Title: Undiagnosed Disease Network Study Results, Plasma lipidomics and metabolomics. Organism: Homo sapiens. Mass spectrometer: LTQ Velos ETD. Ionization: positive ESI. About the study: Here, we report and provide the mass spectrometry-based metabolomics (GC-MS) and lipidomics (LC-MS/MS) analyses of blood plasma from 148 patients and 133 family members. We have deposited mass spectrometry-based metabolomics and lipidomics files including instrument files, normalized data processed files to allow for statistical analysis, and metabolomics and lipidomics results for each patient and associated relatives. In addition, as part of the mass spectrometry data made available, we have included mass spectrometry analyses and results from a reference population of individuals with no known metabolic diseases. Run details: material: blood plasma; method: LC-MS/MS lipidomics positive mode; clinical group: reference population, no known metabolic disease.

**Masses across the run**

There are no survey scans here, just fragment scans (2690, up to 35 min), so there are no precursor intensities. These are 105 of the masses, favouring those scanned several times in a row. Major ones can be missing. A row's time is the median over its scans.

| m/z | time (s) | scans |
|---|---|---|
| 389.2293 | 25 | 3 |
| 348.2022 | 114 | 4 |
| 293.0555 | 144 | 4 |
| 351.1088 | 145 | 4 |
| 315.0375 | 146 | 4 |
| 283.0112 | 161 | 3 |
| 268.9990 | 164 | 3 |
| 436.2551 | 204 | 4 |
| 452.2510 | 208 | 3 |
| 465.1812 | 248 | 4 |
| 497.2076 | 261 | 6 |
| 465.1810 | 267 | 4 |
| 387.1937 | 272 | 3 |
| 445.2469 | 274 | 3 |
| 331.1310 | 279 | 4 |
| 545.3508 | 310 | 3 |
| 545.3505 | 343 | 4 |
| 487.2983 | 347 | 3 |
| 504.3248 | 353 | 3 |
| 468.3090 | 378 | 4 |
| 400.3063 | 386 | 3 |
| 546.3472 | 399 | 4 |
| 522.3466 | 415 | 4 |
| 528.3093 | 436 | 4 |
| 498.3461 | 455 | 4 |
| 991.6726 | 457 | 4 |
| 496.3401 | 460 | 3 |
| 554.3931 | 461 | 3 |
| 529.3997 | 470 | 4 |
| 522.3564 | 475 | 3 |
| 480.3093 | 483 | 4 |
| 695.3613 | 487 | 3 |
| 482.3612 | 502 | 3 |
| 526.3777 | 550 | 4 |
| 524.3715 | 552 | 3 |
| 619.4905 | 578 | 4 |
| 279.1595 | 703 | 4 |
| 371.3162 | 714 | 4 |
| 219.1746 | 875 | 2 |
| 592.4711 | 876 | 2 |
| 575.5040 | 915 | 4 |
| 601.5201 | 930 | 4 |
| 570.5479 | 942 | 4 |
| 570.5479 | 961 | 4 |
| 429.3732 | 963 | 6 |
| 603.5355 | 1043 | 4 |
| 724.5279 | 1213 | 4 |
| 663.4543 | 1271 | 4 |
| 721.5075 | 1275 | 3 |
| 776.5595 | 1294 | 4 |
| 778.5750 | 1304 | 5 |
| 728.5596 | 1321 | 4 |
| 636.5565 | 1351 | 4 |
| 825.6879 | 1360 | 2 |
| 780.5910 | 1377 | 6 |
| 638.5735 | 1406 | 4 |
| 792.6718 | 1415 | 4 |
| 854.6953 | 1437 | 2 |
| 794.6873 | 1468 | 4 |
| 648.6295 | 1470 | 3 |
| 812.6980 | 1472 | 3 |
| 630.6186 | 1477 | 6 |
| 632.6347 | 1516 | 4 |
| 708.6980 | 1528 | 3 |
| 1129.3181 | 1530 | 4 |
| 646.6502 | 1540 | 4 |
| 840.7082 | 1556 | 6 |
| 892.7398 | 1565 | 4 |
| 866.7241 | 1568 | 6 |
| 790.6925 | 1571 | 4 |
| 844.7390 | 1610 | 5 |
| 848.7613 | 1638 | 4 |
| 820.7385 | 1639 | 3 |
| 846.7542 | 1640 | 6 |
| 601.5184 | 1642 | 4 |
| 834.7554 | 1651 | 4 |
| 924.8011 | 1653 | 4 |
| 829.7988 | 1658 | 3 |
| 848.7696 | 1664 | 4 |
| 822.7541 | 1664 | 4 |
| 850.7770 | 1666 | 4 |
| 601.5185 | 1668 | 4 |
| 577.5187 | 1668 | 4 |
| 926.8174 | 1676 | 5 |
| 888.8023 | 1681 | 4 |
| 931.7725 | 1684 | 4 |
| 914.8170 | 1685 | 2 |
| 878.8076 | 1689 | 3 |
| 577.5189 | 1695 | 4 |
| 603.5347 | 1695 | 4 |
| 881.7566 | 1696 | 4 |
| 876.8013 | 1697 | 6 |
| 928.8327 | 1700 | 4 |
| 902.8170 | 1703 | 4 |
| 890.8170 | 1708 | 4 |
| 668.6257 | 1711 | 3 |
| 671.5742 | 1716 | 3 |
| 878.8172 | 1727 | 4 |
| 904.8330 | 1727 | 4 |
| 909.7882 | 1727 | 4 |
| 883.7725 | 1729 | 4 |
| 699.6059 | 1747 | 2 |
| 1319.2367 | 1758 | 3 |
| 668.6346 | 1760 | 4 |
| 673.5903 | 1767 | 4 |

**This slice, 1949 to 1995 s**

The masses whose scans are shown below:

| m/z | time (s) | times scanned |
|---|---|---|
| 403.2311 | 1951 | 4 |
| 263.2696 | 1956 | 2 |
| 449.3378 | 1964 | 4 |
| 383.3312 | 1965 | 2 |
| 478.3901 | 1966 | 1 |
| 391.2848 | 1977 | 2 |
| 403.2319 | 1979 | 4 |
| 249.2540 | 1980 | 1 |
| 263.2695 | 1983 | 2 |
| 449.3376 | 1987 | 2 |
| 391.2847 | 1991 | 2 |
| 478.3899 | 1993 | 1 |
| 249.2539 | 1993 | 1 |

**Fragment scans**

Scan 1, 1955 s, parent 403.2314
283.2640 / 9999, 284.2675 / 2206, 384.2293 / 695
Ion formula probably C20H35O8+. This scan alone may not settle the call. (p = 0.62)

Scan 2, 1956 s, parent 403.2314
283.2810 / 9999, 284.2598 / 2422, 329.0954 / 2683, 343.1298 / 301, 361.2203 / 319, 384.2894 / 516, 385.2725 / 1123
Ion formula probably C20H35O8+. This scan alone may not settle the call. Much of the strong signal is not assigned to this ion.

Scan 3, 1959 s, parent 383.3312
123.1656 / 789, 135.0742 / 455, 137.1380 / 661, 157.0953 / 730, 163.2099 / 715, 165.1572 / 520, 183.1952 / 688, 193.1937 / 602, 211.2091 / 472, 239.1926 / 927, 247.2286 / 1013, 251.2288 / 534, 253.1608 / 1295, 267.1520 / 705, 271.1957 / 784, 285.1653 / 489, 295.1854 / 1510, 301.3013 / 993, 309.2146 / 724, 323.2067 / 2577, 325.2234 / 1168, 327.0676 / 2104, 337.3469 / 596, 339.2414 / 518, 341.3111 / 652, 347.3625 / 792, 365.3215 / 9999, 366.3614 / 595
C27H43O+; most likely C27H42O as [M+H]+. No structure assigned. (p = 0.71). Likely class: Steroids and steroid derivatives.
Fragment ions: 365.3215: C27H41+ (loss of H2O)
Possible structures (probability): 7-dehydrodesmosterol, CC(C)=CCCC(C)C1CCC2C3=CC=C4CC(O)CCC4(C)C3CCC21C as [M+H]+, p=0.35 | CC(C)CCCC(C)C1CCC2C3=CC=C4CC(O)CCC4(C)C3=CCC21C as [M+H]+, p=0.10 | Colestolone, CC(C)CCCC(C)C1CC(=O)C2=C3CCC4CC(O)CCC4(C)C3CCC21C as [M+H-H2O]+, p=0.07 | cholesta-5,7-dien-3beta,25-diol, CC(CCCC(C)(C)O)C1CCC2C3=CC=C4CC(O)CCC4(C)C3CCC21C as [M+H-H2O]+, p=0.05 | none of these, p=0.43

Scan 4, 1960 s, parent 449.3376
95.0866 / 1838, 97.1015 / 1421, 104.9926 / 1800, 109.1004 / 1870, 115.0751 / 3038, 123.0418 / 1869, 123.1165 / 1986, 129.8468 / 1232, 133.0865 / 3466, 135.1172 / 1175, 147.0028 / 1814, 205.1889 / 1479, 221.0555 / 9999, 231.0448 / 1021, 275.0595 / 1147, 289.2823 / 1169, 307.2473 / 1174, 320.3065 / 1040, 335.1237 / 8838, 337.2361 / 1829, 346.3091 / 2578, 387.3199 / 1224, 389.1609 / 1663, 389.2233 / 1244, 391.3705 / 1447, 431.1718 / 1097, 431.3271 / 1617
Ion formula probably C26H45N2O4+.

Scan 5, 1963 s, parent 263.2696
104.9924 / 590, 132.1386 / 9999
Ion formula probably C14H35N2O2+. (p = 0.74).
Fragment ions: 132.1386: C7H18NO+ (loss of C7H17NO)

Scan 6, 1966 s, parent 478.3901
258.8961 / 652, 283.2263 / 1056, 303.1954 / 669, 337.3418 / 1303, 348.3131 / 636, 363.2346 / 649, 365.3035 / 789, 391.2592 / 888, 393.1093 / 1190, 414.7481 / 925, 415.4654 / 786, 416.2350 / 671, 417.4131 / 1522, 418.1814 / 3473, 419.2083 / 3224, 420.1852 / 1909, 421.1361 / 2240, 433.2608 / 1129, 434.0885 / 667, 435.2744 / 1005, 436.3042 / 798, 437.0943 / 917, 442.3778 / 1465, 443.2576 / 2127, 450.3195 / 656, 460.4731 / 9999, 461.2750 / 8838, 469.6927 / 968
Ion formula probably C29H52NO4+. This scan alone may not settle the call. Much of the strong signal is not assigned to this ion.

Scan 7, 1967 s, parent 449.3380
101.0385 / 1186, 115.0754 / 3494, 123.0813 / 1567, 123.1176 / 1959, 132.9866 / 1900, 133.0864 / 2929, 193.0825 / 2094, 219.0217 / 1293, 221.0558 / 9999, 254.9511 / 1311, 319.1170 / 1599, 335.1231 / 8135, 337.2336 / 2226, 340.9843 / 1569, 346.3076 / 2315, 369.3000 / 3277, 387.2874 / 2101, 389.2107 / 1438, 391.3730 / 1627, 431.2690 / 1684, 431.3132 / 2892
Ion formula probably C26H45N2O4+.

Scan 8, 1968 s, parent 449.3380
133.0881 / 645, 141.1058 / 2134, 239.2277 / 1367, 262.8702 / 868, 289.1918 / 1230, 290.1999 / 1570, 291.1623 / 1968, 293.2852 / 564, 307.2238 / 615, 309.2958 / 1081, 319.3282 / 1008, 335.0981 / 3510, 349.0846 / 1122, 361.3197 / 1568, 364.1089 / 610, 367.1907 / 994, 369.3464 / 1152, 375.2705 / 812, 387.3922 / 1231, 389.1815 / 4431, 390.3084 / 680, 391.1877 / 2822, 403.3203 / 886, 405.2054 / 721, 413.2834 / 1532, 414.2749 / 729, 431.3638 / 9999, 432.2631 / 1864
Ion formula probably C26H45N2O4+. This scan alone may not settle the call. Much of the strong signal is not assigned to this ion.

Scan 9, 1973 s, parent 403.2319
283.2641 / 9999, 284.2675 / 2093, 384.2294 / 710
Ion formula probably C20H35O8+. This scan alone may not settle the call. (p = 0.74)

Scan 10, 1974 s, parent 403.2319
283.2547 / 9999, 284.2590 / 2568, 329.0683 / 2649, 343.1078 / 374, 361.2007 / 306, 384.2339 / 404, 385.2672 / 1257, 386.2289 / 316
Ion formula probably C20H35O8+. This scan alone may not settle the call. Much of the strong signal is not assigned to this ion.

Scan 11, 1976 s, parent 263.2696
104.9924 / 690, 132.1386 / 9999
Ion formula probably C14H35N2O2+. (p = 0.74).
Fragment ions: 132.1386: C7H18NO+ (loss of C7H17NO)

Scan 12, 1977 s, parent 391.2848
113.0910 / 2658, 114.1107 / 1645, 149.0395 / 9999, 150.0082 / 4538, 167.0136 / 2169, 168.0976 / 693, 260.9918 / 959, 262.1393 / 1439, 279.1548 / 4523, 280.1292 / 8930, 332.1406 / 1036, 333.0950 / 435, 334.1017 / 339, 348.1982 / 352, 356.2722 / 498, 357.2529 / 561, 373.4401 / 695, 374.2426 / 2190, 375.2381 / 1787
Ion formula probably C24H39O4+. Much of the strong signal is not assigned to this ion.

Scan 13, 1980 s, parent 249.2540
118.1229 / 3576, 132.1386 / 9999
Small ions: 132.1386 C7H18NO+, 118.1229 C6H16NO+. Formula: undetermined. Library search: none.

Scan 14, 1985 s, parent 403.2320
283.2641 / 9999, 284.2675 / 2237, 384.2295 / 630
Ion formula probably C20H35O8+. This scan alone may not settle the call. (p = 0.60)

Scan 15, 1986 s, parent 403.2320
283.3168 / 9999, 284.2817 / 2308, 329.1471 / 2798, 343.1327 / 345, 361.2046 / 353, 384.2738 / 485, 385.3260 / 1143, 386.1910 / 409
Ion formula probably C20H35O8+. This scan alone may not settle the call. Much of the strong signal is not assigned to this ion.

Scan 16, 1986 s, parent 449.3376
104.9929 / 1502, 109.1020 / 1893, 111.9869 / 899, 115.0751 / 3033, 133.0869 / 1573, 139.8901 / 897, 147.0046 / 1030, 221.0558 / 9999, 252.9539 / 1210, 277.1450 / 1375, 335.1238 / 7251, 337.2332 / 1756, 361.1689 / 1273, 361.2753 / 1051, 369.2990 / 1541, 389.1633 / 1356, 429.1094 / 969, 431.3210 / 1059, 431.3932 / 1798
Ion formula probably C26H45N2O4+.

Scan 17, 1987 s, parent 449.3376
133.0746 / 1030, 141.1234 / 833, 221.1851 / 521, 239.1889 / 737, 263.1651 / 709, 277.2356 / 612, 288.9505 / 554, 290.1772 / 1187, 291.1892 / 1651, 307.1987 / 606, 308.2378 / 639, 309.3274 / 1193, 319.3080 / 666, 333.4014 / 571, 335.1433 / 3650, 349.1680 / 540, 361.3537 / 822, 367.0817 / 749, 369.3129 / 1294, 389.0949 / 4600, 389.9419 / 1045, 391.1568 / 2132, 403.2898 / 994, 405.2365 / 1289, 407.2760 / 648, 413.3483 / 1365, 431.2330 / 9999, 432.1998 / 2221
Ion formula probably C26H45N2O4+. This scan alone may not settle the call. Much of the strong signal is not assigned to this ion.

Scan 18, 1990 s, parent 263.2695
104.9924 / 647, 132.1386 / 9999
Ion formula probably C14H35N2O2+. (p = 0.74).
Fragment ions: 132.1386: C7H18NO+ (loss of C7H17NO)

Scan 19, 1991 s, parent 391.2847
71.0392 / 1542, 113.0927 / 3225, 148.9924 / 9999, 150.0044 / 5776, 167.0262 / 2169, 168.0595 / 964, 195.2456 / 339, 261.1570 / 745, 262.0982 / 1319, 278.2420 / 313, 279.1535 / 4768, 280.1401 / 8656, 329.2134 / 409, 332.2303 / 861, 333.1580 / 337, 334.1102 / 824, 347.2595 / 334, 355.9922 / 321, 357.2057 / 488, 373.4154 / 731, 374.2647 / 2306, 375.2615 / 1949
Ion formula probably C24H39O4+. This scan alone may not settle the call. Much of the strong signal is not assigned to this ion.

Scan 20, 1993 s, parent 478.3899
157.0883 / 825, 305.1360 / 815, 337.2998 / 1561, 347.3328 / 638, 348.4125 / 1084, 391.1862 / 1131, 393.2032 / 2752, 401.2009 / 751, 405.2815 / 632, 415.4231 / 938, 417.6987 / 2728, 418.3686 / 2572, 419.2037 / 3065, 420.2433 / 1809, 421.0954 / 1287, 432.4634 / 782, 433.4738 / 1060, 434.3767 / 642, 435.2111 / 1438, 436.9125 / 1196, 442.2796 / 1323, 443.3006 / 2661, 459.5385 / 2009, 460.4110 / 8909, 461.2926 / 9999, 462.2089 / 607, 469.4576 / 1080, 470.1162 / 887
Ion formula probably C29H52NO4+. This scan alone may not settle the call. Much of the strong signal is not assigned to this ion.

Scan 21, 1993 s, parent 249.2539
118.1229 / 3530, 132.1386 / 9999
Small ions: 132.1386 C7H18NO+, 118.1229 C6H16NO+. Formula: undetermined. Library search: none.

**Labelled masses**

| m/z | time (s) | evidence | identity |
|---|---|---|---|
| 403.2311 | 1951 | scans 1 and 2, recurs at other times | tentatively C20H35O8+ (perhaps background, or a peak's tail) |
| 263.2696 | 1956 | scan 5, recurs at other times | tentatively C14H35N2O2+ (perhaps background, or a peak's tail) |
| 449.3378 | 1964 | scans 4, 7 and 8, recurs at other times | tentatively C26H45N2O4+ (perhaps background, or a peak's tail) |
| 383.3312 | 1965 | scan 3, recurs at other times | probably C27H42O [M+H]+ (perhaps background, or a peak's tail) |
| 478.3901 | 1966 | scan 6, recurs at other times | tentatively C29H52NO4+ (the spectrum may be mixed) (perhaps background, or a peak's tail) |
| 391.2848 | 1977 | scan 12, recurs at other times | tentatively C24H39O4+ (the spectrum may be mixed) (perhaps background, or a peak's tail) |
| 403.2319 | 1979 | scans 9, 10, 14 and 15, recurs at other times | tentatively C20H35O8+ (perhaps background, or a peak's tail) |
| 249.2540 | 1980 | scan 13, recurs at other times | no label (perhaps background, or a peak's tail) |
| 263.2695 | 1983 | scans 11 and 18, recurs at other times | tentatively C14H35N2O2+ (perhaps background, or a peak's tail) |
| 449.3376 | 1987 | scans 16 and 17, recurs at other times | tentatively C26H45N2O4+ (perhaps background, or a peak's tail) |
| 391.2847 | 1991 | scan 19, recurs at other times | tentatively C24H39O4+ (the spectrum may be mixed) (perhaps background, or a peak's tail) |
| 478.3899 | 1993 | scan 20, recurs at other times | tentatively C29H52NO4+ (the spectrum may be mixed) (perhaps background, or a peak's tail) |
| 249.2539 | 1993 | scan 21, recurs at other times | no label (perhaps background, or a peak's tail) |